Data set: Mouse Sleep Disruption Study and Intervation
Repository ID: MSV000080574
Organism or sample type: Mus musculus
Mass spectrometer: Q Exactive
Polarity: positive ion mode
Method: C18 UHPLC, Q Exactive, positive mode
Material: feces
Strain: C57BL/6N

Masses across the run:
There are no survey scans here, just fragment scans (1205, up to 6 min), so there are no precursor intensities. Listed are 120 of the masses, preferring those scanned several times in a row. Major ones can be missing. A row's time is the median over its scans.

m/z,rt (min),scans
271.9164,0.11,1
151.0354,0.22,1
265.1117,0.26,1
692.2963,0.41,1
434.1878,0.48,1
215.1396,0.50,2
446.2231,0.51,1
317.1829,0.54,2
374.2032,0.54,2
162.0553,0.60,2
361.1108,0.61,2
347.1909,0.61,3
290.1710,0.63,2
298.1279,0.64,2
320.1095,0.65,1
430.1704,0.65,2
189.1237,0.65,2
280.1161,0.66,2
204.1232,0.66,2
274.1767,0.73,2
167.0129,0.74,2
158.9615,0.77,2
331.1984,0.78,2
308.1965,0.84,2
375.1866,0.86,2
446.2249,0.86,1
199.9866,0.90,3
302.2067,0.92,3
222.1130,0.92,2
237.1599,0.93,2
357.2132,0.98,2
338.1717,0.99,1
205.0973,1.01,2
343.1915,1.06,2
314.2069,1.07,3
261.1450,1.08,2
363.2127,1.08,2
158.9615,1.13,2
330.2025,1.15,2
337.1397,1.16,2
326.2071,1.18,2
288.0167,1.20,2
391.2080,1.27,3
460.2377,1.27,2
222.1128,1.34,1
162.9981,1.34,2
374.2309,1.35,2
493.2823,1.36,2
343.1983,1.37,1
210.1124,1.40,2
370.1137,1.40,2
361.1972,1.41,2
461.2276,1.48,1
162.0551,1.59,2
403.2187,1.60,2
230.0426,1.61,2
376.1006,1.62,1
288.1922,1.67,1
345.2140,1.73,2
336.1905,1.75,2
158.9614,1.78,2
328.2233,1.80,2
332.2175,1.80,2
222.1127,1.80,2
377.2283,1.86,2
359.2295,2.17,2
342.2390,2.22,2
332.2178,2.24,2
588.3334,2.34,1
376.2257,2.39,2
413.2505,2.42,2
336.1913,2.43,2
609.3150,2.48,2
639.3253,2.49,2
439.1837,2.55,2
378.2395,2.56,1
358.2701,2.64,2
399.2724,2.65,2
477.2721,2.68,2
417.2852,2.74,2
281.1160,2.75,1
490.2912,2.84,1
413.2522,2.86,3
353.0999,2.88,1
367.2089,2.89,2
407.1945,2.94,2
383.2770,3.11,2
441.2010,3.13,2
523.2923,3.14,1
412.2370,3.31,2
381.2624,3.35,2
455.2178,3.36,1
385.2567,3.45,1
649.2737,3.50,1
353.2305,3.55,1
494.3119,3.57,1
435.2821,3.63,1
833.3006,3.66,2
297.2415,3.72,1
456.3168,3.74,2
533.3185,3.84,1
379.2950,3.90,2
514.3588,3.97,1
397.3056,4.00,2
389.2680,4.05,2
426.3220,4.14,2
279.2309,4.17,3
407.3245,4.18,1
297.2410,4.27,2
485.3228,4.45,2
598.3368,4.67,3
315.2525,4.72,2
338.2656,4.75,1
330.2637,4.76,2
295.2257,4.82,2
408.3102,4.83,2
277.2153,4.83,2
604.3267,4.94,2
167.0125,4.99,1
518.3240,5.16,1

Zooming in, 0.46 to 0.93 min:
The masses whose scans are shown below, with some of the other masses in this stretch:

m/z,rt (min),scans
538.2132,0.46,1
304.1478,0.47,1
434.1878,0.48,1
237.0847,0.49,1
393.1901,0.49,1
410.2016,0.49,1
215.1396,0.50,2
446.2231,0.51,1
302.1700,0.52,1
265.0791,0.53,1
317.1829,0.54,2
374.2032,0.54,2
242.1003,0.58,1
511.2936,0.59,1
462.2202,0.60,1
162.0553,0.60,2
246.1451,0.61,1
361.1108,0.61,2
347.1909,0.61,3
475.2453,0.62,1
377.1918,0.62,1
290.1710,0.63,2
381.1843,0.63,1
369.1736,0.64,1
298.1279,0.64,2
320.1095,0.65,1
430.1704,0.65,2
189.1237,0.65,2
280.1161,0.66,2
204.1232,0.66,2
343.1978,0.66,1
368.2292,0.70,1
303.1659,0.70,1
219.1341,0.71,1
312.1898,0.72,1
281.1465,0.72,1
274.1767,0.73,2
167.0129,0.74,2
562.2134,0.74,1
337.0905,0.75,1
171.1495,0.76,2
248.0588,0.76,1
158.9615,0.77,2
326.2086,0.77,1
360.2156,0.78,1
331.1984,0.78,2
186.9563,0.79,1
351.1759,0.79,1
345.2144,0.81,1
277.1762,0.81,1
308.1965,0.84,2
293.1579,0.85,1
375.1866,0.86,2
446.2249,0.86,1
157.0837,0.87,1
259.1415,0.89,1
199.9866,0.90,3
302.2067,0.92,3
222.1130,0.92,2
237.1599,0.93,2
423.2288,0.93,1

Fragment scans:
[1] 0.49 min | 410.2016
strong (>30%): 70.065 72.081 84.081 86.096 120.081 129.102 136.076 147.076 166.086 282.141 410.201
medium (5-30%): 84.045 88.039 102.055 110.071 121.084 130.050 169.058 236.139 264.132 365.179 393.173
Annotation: Best ion formula, uncertain: C16H29N5NaO6+. Another ion of the same compound would help confirm this. Confidence 0.56.
Assigned peaks: 410.201 precursor; 393.173 C16H26N4NaO6+; 365.179 C15H26N4NaO5+; 264.132 C11H19N3NaO3+; 236.139 C12H18N3O2+; 169.058 C5H10N2NaO3+; 166.086 C9H12NO2+; 147.076 C5H11N2O3+; 136.076 C8H10NO+; 130.050 C5H8NO3+; 129.102 C6H13N2O+; 120.081 C8H10N+; 110.071 C5H8N3+; 102.055 C4H8NO2+; 88.039 C3H6NO2+; 86.096 C5H12N+; 84.081 C5H10N+; 84.045 C4H6NO+; 72.081 C4H10N+; 70.065 C4H8N+

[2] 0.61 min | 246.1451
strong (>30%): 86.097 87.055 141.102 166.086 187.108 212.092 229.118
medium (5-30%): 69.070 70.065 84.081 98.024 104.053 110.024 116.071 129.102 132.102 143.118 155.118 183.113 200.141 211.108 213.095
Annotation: Ion formula C10H20N3O4+; adduct and structure open. Confidence 1.00.
Assigned peaks: 229.118 C10H17N2O4+; 211.108 C10H15N2O3+; 200.141 C9H18N3O2+; 187.108 C8H15N2O3+; 183.113 C9H15N2O2+; 166.086 C9H12NO2+; 155.118 C8H15N2O+; 143.118 C7H15N2O+; 141.102 C7H13N2O+; 132.102 C6H14NO2+; 129.102 C6H13N2O+; 116.071 C5H10NO2+; 110.024 C5H4NO2+; 98.024 C4H4NO2+; 87.055 C3H7N2O+; 86.097 C5H12N+; 84.081 C5H10N+; 70.065 C4H8N+; 69.070 C5H9+

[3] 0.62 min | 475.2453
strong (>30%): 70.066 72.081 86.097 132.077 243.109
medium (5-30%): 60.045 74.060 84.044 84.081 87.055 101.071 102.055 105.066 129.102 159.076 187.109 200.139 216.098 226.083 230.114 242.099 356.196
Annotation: Low-mass fragments fit 159.076 C6H11N2O3+, 105.066 C3H9N2O2+, 102.055 C4H8NO2+, 101.071 C4H9N2O+, 87.055 C3H7N2O+, 86.097 C5H12N+, 84.081 C5H10N+, 84.044 C4H6NO+, 74.060 C3H8NO+, 72.081 C4H10N+, 70.066 C4H8N+, 60.045 C2H6NO+. Possible markers: 86.097 (leucine or isoleucine immonium), 84.044 (glutamate or glutamine fragment), 70.066 (proline immonium).

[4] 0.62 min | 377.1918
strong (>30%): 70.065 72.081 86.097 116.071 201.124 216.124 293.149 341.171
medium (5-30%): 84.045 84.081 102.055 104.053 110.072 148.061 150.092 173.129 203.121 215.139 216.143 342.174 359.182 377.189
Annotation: Best ion formula, uncertain: C16H29N2O8+. Confidence 0.50.
Assigned peaks: 377.189 precursor; 359.182 C16H27N2O7+; 341.171 C16H25N2O6+; 293.149 C15H21N2O4+; 216.124 C10H18NO4+; 215.139 C10H19N2O3+; 201.124 C9H17N2O3+; 173.129 C8H17N2O2+; 150.092 C9H12NO+; 148.061 C5H10NO4+; 116.071 C5H10NO2+; 102.055 C4H8NO2+; 86.097 C5H12N+; 84.081 C5H10N+; 84.045 C4H6NO+; 72.081 C4H10N+; 70.065 C4H8N+

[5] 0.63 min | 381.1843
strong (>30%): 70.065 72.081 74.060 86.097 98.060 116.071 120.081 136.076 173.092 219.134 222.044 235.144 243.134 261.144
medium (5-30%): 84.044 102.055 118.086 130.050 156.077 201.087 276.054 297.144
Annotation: C15H29N2O9+; most likely C15H28N2O9 as [M+H]+. No structure assigned. This scan alone may not settle the call. Confidence 0.76.
Assigned peaks: 297.144 C14H21N2O5+; 261.144 C11H21N2O5+; 243.134 C11H19N2O4+; 235.144 C13H19N2O2+; 219.134 C9H19N2O4+; 201.087 C8H13N2O4+; 173.092 C7H13N2O3+; 136.076 C8H10NO+; 130.050 C5H8NO3+; 120.081 C8H10N+; 118.086 C5H12NO2+; 116.071 C5H10NO2+; 102.055 C4H8NO2+; 98.060 C5H8NO+; 86.097 C5H12N+; 84.044 C4H6NO+; 74.060 C3H8NO+; 72.081 C4H10N+; 70.065 C4H8N+

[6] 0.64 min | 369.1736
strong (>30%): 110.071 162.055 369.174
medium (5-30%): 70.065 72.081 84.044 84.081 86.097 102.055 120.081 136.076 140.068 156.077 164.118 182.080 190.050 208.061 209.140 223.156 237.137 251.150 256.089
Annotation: Tentatively Ser-Gln-Ile, CCC(C)C(NC(=O)C(CCC(N)=O)NC(=O)C(N)CO)C(=O)O or a related isomer (C14H26N4O6, [M+Na]+). Confidence 0.51. Class: Carboxylic acids and derivatives. Another ion of the same compound would help confirm this.
Assigned peaks: 369.174 precursor; 256.089 C8H15N3NaO5+; 223.156 C11H19N4O+; 209.140 C10H17N4O+; 190.050 C10H8NO3+; 164.118 C9H14N3+; 162.055 C9H8NO2+; 156.077 C6H10N3O2+; 140.068 C5H11NNaO2+; 136.076 C8H10NO+; 120.081 C8H10N+; 110.071 C5H8N3+; 102.055 C4H8NO2+; 86.097 C5H12N+; 84.081 C5H10N+; 84.044 C4H6NO+; 72.081 C4H10N+; 70.065 C4H8N+

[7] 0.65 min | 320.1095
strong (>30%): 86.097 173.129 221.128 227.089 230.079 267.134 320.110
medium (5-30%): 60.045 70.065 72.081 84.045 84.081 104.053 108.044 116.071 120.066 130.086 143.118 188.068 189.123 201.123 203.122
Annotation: C14H19NNaO6+; most likely C14H19NO6 as [M+Na]+. No structure assigned. Confidence 0.89.
Assigned peaks: 320.110 precursor; 230.079 C11H13NNaO3+; 227.089 C9H16NaO5+; 188.068 C9H11NNaO2+; 130.086 C6H12NO2+; 120.066 C4H10NO3+; 116.071 C5H10NO2+; 108.044 C6H6NO+; 86.097 C5H12N+; 84.081 C5H10N+; 84.045 C4H6NO+; 72.081 C4H10N+; 70.065 C4H8N+; 60.045 C2H6NO+

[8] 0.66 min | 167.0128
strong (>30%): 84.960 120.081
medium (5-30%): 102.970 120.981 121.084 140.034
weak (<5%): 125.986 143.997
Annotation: Probably not a sample metabolite as such: calcium adduct ion, CaC5H7N2O2+. Confidence 0.86.

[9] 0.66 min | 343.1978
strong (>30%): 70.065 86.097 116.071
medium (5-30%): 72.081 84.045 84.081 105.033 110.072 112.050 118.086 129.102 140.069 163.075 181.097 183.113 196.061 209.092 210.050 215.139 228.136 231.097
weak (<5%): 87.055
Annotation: Tentatively Leu-Asn-Pro, CC(C)CC(N)C(=O)NC(CC(N)=O)C(=O)N1CCCC1C(=O)O or a related isomer (C15H26N4O5, [M+H]+). Confidence 0.51.
Assigned peaks: 231.097 C9H15N2O5+; 215.139 C10H19N2O3+; 209.092 C10H13N2O3+; 196.061 C9H10NO4+; 183.113 C9H15N2O2+; 181.097 C9H13N2O2+; 163.075 C10H11O2+; 129.102 C6H13N2O+; 118.086 C5H12NO2+; 116.071 C5H10NO2+; 112.050 C4H6N3O+; 110.072 C5H8N3+; 105.033 C7H5O+; 87.055 C3H7N2O+; 86.097 C5H12N+; 84.081 C5H10N+; 84.045 C4H6NO+; 72.081 C4H10N+; 70.065 C4H8N+
Candidates for C15H26N4O5 [M+H]+, with the chance of each: Leu-Asn-Pro, CC(C)CC(N)C(=O)NC(CC(N)=O)C(=O)N1CCCC1C(=O)O 0.12; Ile-Asn-Pro, CCC(C)C(N)C(=O)NC(CC(N)=O)C(=O)N1CCCC1C(=O)O 0.06; something else 0.82

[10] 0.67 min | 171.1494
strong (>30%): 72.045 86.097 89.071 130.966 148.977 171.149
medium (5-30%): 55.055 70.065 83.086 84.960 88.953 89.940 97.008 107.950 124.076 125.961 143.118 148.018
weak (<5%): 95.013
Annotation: Best ion formula, uncertain: C9H19N2O+. Much of the strong signal is not assigned to this ion.

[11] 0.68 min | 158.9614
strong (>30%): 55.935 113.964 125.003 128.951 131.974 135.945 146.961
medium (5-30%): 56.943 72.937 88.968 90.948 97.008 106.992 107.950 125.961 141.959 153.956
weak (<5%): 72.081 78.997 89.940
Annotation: Likely salt cluster ion. Confidence 0.80.

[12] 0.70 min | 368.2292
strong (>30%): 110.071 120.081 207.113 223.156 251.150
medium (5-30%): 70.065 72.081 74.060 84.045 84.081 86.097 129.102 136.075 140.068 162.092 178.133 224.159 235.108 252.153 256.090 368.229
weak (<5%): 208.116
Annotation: Tentatively CC(C)CC(N)C(=O)NC(Cc1cnc[nH]1)C(=O)NC(C(=O)O)C(C)C or a related isomer (C17H29N5O4, [M+H]+). Confidence 0.51.
Assigned peaks: 368.229 precursor; 251.150 C12H19N4O2+; 235.108 C12H15N2O3+; 223.156 C11H19N4O+; 207.113 C11H15N2O2+; 178.133 C10H16N3+; 162.092 C10H12NO+; 136.075 C8H10NO+; 129.102 C6H13N2O+; 120.081 C8H10N+; 110.071 C5H8N3+; 86.097 C5H12N+; 84.081 C5H10N+; 84.045 C4H6NO+; 74.060 C3H8NO+; 72.081 C4H10N+; 70.065 C4H8N+

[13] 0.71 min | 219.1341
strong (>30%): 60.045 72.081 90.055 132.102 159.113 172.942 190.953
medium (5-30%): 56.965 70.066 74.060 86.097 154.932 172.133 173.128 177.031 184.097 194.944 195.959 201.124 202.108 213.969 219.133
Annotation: Tentatively Serylleucine, CC(C)CC(NC(=O)C(N)CO)C(=O)O or a related isomer (C9H18N2O4, [M+H]+). Confidence 0.56. Class: Carboxylic acids and derivatives.
Assigned peaks: 219.133 precursor; 202.108 C9H16NO4+; 201.124 C9H17N2O3+; 184.097 C9H14NO3+; 173.128 C8H17N2O2+; 159.113 C7H15N2O2+; 132.102 C6H14NO2+; 90.055 C3H8NO2+; 86.097 C5H12N+; 74.060 C3H8NO+; 72.081 C4H10N+; 70.066 C4H8N+; 60.045 C2H6NO+
Candidates for C9H18N2O4 [M+H]+, with the chance of each: Serylleucine, CC(C)CC(NC(=O)C(N)CO)C(=O)O 0.13; something else 0.87

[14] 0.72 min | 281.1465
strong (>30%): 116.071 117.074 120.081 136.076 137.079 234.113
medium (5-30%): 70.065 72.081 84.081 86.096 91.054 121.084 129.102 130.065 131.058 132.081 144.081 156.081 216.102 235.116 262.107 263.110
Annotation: C14H21N2O4+; most likely C14H20N2O4 as [M+H]+. No structure assigned. Confidence 0.77.
Assigned peaks: 234.113 C13H16NO3+; 216.102 C13H14NO2+; 156.081 C11H10N+; 144.081 C10H10N+; 136.076 C8H10NO+; 132.081 C9H10N+; 130.065 C9H8N+; 129.102 C6H13N2O+; 120.081 C8H10N+; 116.071 C5H10NO2+; 91.054 C7H7+; 86.096 C5H12N+; 84.081 C5H10N+; 72.081 C4H10N+; 70.065 C4H8N+

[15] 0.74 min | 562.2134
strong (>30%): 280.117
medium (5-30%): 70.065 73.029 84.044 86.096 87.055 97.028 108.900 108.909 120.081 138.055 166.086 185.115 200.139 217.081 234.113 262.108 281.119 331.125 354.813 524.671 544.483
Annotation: Best ion formula, uncertain: C24H36NO14+. This scan alone may not settle the call. Confidence 0.72.
Assigned peaks: 331.125 C11H23O11+; 280.117 C14H18NO5+; 262.108 C14H16NO4+; 234.113 C13H16NO3+; 166.086 C9H12NO2+; 138.055 C7H8NO2+; 120.081 C8H10N+; 97.028 C5H5O2+; 86.096 C5H12N+; 84.044 C4H6NO+; 73.029 C3H5O2+; 70.065 C4H8N+

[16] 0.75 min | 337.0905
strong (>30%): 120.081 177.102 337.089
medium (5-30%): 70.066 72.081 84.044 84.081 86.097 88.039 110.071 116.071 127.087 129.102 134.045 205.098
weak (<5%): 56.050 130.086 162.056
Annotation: Low-mass fragments fit 120.081 C8H10N+, 116.071 C5H10NO2+, 88.039 C3H6NO2+, 86.097 C5H12N+, 84.081 C5H10N+, 84.044 C4H6NO+, 72.081 C4H10N+, 70.066 C4H8N+. Possible markers: 120.081 (phenylalanine immonium), 86.097 (leucine or isoleucine immonium), 70.066 (proline immonium). Formula candidates: C10H18N4O7P+, score 0.12.

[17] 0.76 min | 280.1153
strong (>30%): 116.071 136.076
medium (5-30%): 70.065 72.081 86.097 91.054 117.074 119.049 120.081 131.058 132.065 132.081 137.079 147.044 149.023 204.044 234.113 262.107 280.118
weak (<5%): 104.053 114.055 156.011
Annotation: Low-mass fragments fit 132.065 C5H10NO3+, 120.081 C8H10N+, 116.071 C5H10NO2+, 91.054 C7H7+, 86.097 C5H12N+, 72.081 C4H10N+, 70.065 C4H8N+. Possible markers: 120.081 (phenylalanine immonium), 70.065 (proline immonium).

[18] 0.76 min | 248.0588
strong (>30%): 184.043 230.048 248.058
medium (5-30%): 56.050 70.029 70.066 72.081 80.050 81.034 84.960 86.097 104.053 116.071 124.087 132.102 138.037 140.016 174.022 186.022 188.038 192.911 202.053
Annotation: C9H14NO5S+; most likely C9H13NO5S as [M+H]+. No structure assigned. Confidence 0.77.
Assigned peaks: 248.058 precursor; 230.048 C9H12NO4S+; 202.053 C8H12NO3S+; 188.038 C7H10NO3S+; 186.022 C7H8NO3S+; 184.043 C8H10NO2S+; 174.022 C6H8NO3S+; 140.016 C6H6NOS+; 138.037 C7H8NS+; 132.102 C6H14NO2+; 116.071 C5H10NO2+; 104.053 C4H10NS+; 86.097 C5H12N+; 81.034 C5H5O+; 80.050 C5H6N+; 72.081 C4H10N+; 70.066 C4H8N+; 70.029 C3H4NO+; 56.050 C3H6N+

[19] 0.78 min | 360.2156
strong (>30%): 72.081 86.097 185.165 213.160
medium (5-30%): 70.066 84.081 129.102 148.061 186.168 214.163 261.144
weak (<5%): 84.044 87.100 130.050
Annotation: Tentatively Leu-Val-Glu, CC(C)CC(N)C(=O)NC(C(=O)NC(CCC(=O)O)C(=O)O)C(C)C or a related isomer (C16H29N3O6, [M+H]+). Confidence 0.51. Class: Polypeptides.
Assigned peaks: 261.144 C11H21N2O5+; 213.160 C11H21N2O2+; 185.165 C10H21N2O+; 148.061 C5H10NO4+; 130.050 C5H8NO3+; 129.102 C6H13N2O+; 86.097 C5H12N+; 84.081 C5H10N+; 84.044 C4H6NO+; 72.081 C4H10N+; 70.066 C4H8N+
Candidates for C16H29N3O6 [M+H]+, with the chance of each: Leu-Val-Glu, CC(C)CC(N)C(=O)NC(C(=O)NC(CCC(=O)O)C(=O)O)C(C)C 0.08; Val-Leu-Glu, CC(C)CC(NC(=O)C(N)C(C)C)C(=O)NC(CCC(=O)O)C(=O)O 0.06; something else 0.86

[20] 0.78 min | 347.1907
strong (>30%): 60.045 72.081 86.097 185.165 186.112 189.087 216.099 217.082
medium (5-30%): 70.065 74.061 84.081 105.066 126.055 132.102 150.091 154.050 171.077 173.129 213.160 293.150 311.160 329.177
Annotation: Comes out with scan 6, and together they fit one molecule, C14H26N4O6, as [M+Na]+ there and [M+H]+ here. That would make the ion C14H27N4O6+.
Assigned peaks: 217.082 C8H13N2O5+; 216.099 C8H14N3O4+; 213.160 C11H21N2O2+; 189.087 C7H13N2O4+; 186.112 C9H16NO3+; 185.165 C10H21N2O+; 173.129 C8H17N2O2+; 171.077 C7H11N2O3+; 154.050 C7H8NO3+; 150.091 C9H12NO+; 132.102 C6H14NO2+; 126.055 C6H8NO2+; 105.066 C3H9N2O2+; 86.097 C5H12N+; 84.081 C5H10N+; 74.061 C3H8NO+; 72.081 C4H10N+; 70.065 C4H8N+; 60.045 C2H6NO+

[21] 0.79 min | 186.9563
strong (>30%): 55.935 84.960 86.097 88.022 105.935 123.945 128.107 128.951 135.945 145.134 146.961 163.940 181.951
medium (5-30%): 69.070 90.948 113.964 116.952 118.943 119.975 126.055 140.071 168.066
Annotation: Likely inorganic or metal-containing ion. Confidence 0.80.

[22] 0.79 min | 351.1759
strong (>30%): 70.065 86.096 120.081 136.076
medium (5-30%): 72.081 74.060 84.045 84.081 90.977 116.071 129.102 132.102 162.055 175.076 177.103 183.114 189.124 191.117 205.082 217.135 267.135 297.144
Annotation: Best ion formula, uncertain: C14H27N2O8+. Confidence 0.57.
Assigned peaks: 297.144 C14H21N2O5+; 267.135 C13H19N2O4+; 217.135 C13H17N2O+; 205.082 C7H13N2O5+; 191.117 C11H15N2O+; 189.124 C8H17N2O3+; 183.114 C9H15N2O2+; 177.103 C10H13N2O+; 175.076 C11H11O2+; 162.055 C9H8NO2+; 136.076 C8H10NO+; 132.102 C6H14NO2+; 129.102 C6H13N2O+; 120.081 C8H10N+; 116.071 C5H10NO2+; 86.096 C5H12N+; 84.081 C5H10N+; 84.045 C4H6NO+; 74.060 C3H8NO+; 72.081 C4H10N+; 70.065 C4H8N+

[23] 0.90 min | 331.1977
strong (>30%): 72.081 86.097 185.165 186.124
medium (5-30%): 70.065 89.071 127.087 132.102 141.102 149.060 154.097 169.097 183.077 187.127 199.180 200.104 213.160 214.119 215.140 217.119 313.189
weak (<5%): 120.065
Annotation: Tentatively Asn-Val-Val, CC(C)C(NC(=O)C(NC(=O)C(N)CC(N)=O)C(C)C)C(=O)O or a related isomer (C14H26N4O5, [M+H]+). Confidence 0.52. Class: Polypeptides.
Assigned peaks: 313.189 C14H25N4O4+; 217.119 C9H17N2O4+; 215.140 C10H19N2O3+; 214.119 C9H16N3O3+; 213.160 C11H21N2O2+; 200.104 C8H14N3O3+; 199.180 C11H23N2O+; 186.124 C8H16N3O2+; 185.165 C10H21N2O+; 183.077 C8H11N2O3+; 169.097 C8H13N2O2+; 154.097 C7H12N3O+; 149.060 C9H9O2+; 141.102 C7H13N2O+; 132.102 C6H14NO2+; 127.087 C6H11N2O+; 120.065 C4H10NO3+; 89.071 C3H9N2O+; 86.097 C5H12N+; 72.081 C4H10N+; 70.065 C4H8N+
Candidates for C14H26N4O5 [M+H]+, with the chance of each: Asn-Val-Val, CC(C)C(NC(=O)C(NC(=O)C(N)CC(N)=O)C(C)C)C(=O)O 0.37; something else 0.63

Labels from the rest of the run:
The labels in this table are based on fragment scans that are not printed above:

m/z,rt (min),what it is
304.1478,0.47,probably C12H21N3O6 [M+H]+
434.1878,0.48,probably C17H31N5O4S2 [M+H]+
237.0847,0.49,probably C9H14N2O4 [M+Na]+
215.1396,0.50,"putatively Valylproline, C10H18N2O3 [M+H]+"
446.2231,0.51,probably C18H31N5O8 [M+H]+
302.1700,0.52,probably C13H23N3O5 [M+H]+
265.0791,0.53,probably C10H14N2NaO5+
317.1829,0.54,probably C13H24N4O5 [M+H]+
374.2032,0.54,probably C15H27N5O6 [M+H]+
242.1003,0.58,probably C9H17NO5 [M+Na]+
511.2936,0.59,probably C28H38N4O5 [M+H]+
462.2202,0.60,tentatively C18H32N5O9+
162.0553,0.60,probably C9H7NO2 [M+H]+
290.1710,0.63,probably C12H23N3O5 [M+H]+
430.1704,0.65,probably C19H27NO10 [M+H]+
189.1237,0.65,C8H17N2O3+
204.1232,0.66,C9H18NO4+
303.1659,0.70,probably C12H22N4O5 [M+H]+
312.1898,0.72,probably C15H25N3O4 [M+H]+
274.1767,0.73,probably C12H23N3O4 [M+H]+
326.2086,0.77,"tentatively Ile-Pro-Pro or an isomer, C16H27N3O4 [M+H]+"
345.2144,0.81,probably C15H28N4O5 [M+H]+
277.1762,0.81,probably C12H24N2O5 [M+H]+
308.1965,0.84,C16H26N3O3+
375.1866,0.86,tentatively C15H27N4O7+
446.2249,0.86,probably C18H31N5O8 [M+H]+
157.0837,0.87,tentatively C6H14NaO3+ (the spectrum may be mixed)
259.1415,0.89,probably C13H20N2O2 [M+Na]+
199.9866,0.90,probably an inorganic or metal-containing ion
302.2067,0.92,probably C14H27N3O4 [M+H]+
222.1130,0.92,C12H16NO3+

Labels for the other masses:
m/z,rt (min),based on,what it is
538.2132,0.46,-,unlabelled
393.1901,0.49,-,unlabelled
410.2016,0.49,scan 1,tentatively C16H29N5NaO6+
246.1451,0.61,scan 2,C10H20N3O4+
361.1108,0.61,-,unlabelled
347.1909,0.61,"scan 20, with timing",probably [M+H]+ of the molecule that gives 369.1736 (tentatively Ser-Gln-Ile or an isomer)
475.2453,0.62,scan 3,unlabelled
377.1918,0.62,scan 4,tentatively C16H29N2O8+
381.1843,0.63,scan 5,probably C15H28N2O9 [M+H]+
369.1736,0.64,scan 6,"tentatively Ser-Gln-Ile or an isomer, C14H26N4O6 [M+Na]+"
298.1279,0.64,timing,probably [M+H]+ of the molecule that gives 320.1095 (C14H19NO6)
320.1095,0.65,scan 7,probably C14H19NO6 [M+Na]+
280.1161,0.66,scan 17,unlabelled
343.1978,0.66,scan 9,"tentatively Leu-Asn-Pro or an isomer, C15H26N4O5 [M+H]+"
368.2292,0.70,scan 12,"tentatively CC(C)CC(N)C(=O)NC(Cc1cnc[nH]1)C(=O)NC(C(=O)O)C(C)C or an isomer, C17H29N5O4 [M+H]+"
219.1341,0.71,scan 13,"tentatively Serylleucine or an isomer, C9H18N2O4 [M+H]+"
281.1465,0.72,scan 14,probably C14H20N2O4 [M+H]+
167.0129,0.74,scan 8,probably a calcium adduct ion
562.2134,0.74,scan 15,tentatively C24H36NO14+
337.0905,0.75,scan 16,unlabelled
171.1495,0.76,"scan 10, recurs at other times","tentatively C9H19N2O+ (the spectrum may be mixed) (perhaps background, or a peak's tail)"
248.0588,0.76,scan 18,probably C9H13NO5S [M+H]+
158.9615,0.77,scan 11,probably a salt cluster ion
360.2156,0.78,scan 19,"tentatively Leu-Val-Glu or an isomer, C16H29N3O6 [M+H]+"
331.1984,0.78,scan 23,"tentatively Asn-Val-Val or an isomer, C14H26N4O5 [M+H]+"
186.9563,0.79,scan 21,probably an inorganic or metal-containing ion
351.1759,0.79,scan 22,tentatively C14H27N2O8+
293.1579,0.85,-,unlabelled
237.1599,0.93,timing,probably [M+H]+ of the molecule that gives 259.1415 (C13H20N2O2)
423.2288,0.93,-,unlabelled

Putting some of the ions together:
- At 0.64 min, 2 masses probably come from one molecule, tentatively Ser-Gln-Ile or an isomer (C14H26N4O6): 369.1736 [M+Na]+ and 347.1909 [M+H]+.
- At 0.65 min, 2 masses probably come from one molecule, C14H19NO6: 320.1095 [M+Na]+ and 298.1279 [M+H]+.
- At 0.89 min, 2 masses probably come from one molecule, C13H20N2O2: 259.1415 [M+Na]+ and 237.1599 [M+H]+.